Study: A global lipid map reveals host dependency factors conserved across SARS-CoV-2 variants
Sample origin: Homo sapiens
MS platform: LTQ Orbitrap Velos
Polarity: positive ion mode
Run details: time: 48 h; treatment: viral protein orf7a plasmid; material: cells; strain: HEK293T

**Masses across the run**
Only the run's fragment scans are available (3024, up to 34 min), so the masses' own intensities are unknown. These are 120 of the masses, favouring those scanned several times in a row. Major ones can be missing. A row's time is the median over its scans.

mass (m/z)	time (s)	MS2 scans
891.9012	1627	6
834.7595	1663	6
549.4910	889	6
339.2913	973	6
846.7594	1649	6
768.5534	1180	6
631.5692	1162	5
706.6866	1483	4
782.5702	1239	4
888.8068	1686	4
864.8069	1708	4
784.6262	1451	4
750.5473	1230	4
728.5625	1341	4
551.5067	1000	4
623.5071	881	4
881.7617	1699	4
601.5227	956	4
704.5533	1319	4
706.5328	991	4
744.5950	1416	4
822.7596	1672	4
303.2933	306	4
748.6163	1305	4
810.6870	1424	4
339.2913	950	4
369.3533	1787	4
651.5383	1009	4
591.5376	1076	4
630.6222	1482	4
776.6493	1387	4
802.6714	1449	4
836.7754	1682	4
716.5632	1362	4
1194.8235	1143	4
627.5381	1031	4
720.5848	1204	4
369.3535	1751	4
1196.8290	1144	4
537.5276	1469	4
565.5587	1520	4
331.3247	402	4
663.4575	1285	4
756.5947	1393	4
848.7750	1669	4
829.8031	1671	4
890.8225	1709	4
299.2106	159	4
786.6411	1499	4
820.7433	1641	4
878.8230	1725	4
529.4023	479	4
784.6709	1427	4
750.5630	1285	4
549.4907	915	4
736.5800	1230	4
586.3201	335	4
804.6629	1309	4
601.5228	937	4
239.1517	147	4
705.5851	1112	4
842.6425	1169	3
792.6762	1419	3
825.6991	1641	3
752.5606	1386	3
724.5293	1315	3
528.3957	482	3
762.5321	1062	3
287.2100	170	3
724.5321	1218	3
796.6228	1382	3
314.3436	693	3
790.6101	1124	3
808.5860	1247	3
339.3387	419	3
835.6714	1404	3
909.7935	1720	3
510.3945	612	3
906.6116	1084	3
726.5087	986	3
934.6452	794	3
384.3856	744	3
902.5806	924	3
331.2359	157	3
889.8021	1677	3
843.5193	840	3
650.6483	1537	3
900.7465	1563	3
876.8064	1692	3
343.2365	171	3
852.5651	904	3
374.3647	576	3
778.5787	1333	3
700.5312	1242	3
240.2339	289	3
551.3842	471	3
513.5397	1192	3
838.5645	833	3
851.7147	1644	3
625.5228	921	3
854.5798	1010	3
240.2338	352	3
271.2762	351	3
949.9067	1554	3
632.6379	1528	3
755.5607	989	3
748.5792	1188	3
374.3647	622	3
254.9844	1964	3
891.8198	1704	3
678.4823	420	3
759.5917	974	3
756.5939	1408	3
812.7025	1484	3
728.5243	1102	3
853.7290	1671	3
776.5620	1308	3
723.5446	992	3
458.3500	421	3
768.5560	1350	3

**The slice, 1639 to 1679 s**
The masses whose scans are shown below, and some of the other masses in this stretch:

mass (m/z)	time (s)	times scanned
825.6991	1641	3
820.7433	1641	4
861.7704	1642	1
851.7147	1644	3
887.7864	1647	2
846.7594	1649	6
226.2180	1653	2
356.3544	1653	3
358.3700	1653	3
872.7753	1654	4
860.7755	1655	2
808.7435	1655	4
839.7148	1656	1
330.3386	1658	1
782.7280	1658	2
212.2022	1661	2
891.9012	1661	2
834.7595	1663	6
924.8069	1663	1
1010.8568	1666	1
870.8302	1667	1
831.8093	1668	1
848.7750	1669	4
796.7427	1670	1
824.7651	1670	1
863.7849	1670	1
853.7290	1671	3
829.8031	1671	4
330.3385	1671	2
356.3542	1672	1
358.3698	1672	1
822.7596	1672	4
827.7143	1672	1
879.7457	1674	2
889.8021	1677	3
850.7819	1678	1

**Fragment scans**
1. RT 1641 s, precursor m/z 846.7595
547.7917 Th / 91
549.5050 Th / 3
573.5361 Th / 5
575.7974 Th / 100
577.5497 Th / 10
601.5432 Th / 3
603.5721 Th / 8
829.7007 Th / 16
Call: Ion formula C53H100NO6+; adduct and structure open. This scan alone may not settle the call. Some main peaks are unassigned, so the spectrum may be mixed.

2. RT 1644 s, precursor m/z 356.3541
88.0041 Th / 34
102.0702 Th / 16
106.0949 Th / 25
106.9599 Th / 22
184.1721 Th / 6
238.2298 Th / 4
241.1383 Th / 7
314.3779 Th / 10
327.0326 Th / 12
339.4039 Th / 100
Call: Tentative composition C22H46NO2+. Some main peaks are unassigned, so the spectrum may be mixed.

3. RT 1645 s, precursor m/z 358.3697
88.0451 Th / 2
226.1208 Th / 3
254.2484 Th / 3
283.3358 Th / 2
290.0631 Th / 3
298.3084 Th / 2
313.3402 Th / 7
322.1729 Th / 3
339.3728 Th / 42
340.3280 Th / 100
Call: Tentative composition C22H48NO2+. This scan alone may not settle the call.

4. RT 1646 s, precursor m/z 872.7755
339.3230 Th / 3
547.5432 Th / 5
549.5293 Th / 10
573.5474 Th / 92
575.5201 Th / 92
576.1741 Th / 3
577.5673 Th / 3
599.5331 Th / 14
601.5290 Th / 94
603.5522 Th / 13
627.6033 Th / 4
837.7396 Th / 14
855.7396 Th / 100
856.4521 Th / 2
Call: Ion formula C55H102NO6+; adduct and structure open.

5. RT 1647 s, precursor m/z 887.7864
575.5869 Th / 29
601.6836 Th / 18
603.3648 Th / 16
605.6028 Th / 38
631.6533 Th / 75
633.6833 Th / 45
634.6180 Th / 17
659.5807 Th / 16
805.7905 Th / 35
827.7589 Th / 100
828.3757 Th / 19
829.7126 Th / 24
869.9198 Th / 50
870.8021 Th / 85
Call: Tentative composition C55H103N2O6+. Another ion of the same compound would help confirm this.

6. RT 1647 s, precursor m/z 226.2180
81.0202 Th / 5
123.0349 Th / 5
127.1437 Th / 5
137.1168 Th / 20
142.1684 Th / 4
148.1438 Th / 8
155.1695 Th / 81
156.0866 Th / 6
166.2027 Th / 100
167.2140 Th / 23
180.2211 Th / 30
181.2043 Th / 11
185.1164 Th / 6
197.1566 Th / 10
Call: Tentative composition C14H28NO+. This scan alone may not settle the call. Some main peaks are unassigned, so the spectrum may be mixed.

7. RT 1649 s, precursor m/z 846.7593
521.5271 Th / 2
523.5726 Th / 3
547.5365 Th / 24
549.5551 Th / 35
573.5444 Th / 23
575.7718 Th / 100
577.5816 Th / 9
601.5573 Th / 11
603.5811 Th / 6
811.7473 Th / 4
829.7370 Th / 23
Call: Tentative composition C53H100NO6+.

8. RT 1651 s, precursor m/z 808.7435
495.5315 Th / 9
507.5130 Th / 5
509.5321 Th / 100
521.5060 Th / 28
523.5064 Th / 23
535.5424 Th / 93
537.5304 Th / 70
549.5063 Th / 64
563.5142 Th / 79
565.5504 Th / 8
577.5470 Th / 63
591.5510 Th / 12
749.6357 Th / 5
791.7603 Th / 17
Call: Tentative composition C50H98NO6+.

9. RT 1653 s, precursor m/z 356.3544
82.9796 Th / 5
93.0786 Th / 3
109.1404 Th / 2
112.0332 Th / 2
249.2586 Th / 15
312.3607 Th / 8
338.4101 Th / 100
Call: Ion formula C22H46NO2+; adduct and structure open. Some main peaks are unassigned, so the spectrum may be mixed.

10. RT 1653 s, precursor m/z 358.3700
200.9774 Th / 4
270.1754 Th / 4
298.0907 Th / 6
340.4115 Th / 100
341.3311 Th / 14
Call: Tentative composition C22H48NO2+.

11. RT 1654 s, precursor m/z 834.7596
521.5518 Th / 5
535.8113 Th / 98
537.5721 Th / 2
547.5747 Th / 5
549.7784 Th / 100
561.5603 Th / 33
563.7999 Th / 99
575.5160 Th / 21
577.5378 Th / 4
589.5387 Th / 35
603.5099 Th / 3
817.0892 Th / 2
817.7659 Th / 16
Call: Tentative composition C52H100NO6+. Some main peaks are unassigned, so the spectrum may be mixed.

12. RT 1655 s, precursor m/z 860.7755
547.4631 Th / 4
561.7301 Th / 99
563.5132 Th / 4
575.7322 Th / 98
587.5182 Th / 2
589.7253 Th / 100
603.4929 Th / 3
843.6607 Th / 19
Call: Tentative composition C54H102NO6+. This scan alone may not settle the call.

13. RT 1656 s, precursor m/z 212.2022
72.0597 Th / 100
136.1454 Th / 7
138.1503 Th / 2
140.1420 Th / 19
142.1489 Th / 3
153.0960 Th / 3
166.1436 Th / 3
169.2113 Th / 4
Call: Tentative composition C13H26NO+. Some main peaks are unassigned, so the spectrum may be mixed.

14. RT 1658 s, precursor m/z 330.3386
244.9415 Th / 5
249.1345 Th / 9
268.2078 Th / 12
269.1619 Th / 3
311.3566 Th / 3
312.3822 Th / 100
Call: Ion formula C20H44NO2+; adduct and structure open. Some main peaks are unassigned, so the spectrum may be mixed.

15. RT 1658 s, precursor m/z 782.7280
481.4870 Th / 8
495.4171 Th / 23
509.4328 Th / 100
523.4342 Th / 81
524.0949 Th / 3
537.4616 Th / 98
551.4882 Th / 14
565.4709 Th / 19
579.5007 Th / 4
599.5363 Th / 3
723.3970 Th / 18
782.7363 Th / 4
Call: Ion formula C48H96NO6+; adduct and structure open. This scan alone may not settle the call. Some main peaks are unassigned, so the spectrum may be mixed.

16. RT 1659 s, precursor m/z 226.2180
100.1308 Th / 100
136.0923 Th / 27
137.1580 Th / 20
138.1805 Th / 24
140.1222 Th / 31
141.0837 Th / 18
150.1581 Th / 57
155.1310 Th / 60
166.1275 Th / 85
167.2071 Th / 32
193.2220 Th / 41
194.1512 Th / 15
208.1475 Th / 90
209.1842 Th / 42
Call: Tentative composition C14H28NO+. This scan alone may not settle the call. Some main peaks are unassigned, so the spectrum may be mixed.

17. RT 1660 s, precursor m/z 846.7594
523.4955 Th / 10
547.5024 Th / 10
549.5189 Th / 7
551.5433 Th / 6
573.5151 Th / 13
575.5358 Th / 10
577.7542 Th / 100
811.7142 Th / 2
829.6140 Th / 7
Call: Tentative composition C53H100NO6+.

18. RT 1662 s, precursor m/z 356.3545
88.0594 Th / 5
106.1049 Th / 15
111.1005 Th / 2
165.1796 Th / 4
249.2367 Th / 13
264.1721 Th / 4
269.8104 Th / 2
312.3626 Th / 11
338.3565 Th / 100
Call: Tentative composition C22H46NO2+. Some main peaks are unassigned, so the spectrum may be mixed.

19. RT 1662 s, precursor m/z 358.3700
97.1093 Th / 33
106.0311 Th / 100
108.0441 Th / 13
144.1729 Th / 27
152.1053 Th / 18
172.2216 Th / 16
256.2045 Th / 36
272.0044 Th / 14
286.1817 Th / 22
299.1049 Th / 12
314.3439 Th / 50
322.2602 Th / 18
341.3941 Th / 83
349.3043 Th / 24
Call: Tentative composition C22H48NO2+.

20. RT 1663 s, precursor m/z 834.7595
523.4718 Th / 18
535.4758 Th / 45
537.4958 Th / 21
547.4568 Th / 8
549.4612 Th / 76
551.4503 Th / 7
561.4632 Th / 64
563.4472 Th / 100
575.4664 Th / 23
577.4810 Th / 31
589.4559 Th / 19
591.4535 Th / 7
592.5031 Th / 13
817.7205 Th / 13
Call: Tentative composition C52H100NO6+. Some main peaks are unassigned, so the spectrum may be mixed.

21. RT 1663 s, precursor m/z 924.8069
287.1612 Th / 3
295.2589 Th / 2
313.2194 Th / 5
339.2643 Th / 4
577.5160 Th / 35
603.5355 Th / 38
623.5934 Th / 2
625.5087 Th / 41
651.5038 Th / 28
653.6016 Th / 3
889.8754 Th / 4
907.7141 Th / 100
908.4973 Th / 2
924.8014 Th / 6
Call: Ion formula C59H106NO6+; adduct and structure open. Some main peaks are unassigned, so the spectrum may be mixed.

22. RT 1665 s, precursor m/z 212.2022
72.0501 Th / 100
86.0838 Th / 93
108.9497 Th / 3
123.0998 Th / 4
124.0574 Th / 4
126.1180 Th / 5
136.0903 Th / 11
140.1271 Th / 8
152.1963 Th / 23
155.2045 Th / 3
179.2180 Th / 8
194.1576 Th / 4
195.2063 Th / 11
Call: Tentative composition C13H26NO+. This scan alone may not settle the call. Some main peaks are unassigned, so the spectrum may be mixed.

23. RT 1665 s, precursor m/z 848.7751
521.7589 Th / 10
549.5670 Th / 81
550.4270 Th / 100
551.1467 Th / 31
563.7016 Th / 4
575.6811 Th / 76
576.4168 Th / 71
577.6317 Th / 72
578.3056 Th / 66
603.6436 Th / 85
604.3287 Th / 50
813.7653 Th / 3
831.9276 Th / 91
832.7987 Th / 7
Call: Tentative composition C53H102NO6+.

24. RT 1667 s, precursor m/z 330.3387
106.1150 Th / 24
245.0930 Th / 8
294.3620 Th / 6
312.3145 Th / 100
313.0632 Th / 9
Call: Tentative composition C20H44NO2+. Some main peaks are unassigned, so the spectrum may be mixed.

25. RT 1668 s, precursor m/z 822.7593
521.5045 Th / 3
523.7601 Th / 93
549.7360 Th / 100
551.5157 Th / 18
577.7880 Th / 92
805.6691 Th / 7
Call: Tentative composition C51H100NO6+.

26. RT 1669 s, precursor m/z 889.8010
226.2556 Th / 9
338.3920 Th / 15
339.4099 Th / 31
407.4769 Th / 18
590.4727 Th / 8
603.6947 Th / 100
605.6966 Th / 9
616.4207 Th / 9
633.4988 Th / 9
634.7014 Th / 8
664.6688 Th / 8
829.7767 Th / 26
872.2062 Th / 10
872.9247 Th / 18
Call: Tentative composition C55H105N2O6+. Another ion of the same compound would help confirm this.

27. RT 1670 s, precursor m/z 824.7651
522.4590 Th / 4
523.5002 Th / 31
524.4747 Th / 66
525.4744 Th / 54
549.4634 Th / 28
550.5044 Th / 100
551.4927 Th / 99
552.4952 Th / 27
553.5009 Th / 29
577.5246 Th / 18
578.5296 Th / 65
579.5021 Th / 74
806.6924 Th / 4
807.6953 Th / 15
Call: Tentative composition C51H100NO6+. What was isolated is the M+2 isotope of that ion.

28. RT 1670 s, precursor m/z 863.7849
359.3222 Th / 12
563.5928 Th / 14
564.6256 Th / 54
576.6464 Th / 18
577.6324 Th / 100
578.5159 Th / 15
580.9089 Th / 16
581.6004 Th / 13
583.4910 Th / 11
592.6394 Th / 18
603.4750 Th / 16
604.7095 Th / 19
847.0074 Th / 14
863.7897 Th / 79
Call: Tentative composition C53H103N2O6+. Another ion of the same compound would help confirm this. (p = 0.59).
Fragment ions: 563.5928 = C37H75N2O+; 576.6464 = C40H82N+; 577.6324 = C40H81O+; 581.6004 = C37H77N2O2+; 863.7897 = C53H103N2O6+ precursor

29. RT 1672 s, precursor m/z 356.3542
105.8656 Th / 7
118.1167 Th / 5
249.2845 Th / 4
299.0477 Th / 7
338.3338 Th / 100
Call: Ion formula C22H46NO2+; adduct and structure open. Some main peaks are unassigned, so the spectrum may be mixed.

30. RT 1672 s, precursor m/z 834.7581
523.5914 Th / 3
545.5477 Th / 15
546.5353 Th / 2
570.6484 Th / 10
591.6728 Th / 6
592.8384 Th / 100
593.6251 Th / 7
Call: Tentative composition C52H100NO6+. This scan alone may not settle the call. Some main peaks are unassigned, so the spectrum may be mixed.

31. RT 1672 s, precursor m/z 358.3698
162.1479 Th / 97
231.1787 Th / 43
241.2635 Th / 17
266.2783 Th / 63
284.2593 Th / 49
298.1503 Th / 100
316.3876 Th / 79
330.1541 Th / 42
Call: Tentative composition C22H48NO2+.

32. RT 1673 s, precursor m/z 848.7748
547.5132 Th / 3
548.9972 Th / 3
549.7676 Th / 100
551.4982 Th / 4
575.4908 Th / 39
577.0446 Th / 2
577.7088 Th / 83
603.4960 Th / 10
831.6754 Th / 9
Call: Tentative composition C53H102NO6+.

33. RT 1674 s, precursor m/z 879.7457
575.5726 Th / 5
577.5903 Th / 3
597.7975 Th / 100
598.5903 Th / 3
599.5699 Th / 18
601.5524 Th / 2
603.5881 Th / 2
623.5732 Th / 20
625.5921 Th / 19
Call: Ion formula C55H100NaO6+; adduct and structure open. This scan alone may not settle the call.

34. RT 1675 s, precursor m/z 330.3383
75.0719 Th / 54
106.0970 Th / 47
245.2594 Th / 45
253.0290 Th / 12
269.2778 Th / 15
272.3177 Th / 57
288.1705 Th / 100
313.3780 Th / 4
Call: Tentative composition C20H44NO2+. Some main peaks are unassigned, so the spectrum may be mixed.

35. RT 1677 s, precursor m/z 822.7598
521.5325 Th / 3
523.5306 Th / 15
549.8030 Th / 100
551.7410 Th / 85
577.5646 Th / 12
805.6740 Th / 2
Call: Tentative composition C51H100NO6+. This scan alone may not settle the call.

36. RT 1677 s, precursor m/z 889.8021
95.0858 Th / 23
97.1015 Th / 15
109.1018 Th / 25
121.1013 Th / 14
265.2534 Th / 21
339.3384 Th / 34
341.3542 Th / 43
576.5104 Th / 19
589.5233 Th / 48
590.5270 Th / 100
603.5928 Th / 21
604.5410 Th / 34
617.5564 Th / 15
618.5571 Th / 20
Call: Tentative composition C55H105N2O6+. Another ion of the same compound would help confirm this. (p = 0.71).
Fragment ions: 95.0858 = C7H11+; 97.1015 = C7H13+; 109.1018 = C8H13+; 121.1013 = C9H13+; 265.2534 = C18H33O+; 339.3384 = C21H43N2O+; 341.3542 = C21H45N2O+; 589.5233 = C38H69O4+

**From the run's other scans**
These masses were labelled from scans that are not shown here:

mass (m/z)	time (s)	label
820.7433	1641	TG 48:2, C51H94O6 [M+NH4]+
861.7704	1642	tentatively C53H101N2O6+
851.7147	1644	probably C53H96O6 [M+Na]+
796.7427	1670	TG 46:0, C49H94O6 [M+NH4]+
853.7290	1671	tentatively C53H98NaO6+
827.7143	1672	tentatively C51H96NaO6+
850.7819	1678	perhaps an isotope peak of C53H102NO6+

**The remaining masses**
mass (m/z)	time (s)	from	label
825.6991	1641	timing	probably [M+Na]+ of the molecule that gives 820.7433 (TG 48:2)
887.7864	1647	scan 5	tentatively C55H103N2O6+
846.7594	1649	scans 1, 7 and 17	probably C53H100NO6+ (the spectrum may be mixed)
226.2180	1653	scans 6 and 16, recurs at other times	tentatively C14H28NO+ (the spectrum may be mixed) (perhaps background, or a peak's tail)
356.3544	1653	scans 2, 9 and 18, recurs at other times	tentatively C22H46NO2+ (the spectrum may be mixed) (perhaps background, or a peak's tail)
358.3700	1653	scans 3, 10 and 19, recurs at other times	tentatively C22H48NO2+ (perhaps background, or a peak's tail)
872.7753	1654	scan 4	probably C55H102NO6+
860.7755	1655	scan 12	tentatively C54H102NO6+
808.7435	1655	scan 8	tentatively C50H98NO6+
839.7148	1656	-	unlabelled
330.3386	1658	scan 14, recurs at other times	probably C20H44NO2+ (the spectrum may be mixed) (perhaps background, or a peak's tail)
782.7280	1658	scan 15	probably C48H96NO6+ (the spectrum may be mixed)
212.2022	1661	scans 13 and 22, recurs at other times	tentatively C13H26NO+ (the spectrum may be mixed) (perhaps background, or a peak's tail)
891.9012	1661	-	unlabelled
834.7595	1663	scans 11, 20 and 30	tentatively C52H100NO6+ (the spectrum may be mixed)
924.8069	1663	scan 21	probably C59H106NO6+ (the spectrum may be mixed)
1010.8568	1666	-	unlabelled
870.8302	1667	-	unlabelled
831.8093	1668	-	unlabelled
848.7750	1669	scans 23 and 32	tentatively C53H102NO6+
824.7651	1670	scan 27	perhaps an isotope peak of C51H100NO6+
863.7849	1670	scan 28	tentatively C53H103N2O6+
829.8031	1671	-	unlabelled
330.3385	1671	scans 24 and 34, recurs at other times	tentatively C20H44NO2+ (the spectrum may be mixed) (perhaps background, or a peak's tail)
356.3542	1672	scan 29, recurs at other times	probably C22H46NO2+ (the spectrum may be mixed) (perhaps background, or a peak's tail)
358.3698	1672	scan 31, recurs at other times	tentatively C22H48NO2+ (perhaps background, or a peak's tail)
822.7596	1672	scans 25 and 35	tentatively C51H100NO6+
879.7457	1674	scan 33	probably C55H100NaO6+
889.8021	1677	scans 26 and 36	tentatively C55H105N2O6+

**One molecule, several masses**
- At 1641 s, 2 masses probably come from one molecule, TG 48:2 (C51H94O6): 820.7433 [M+NH4]+ and 825.6991 [M+Na]+.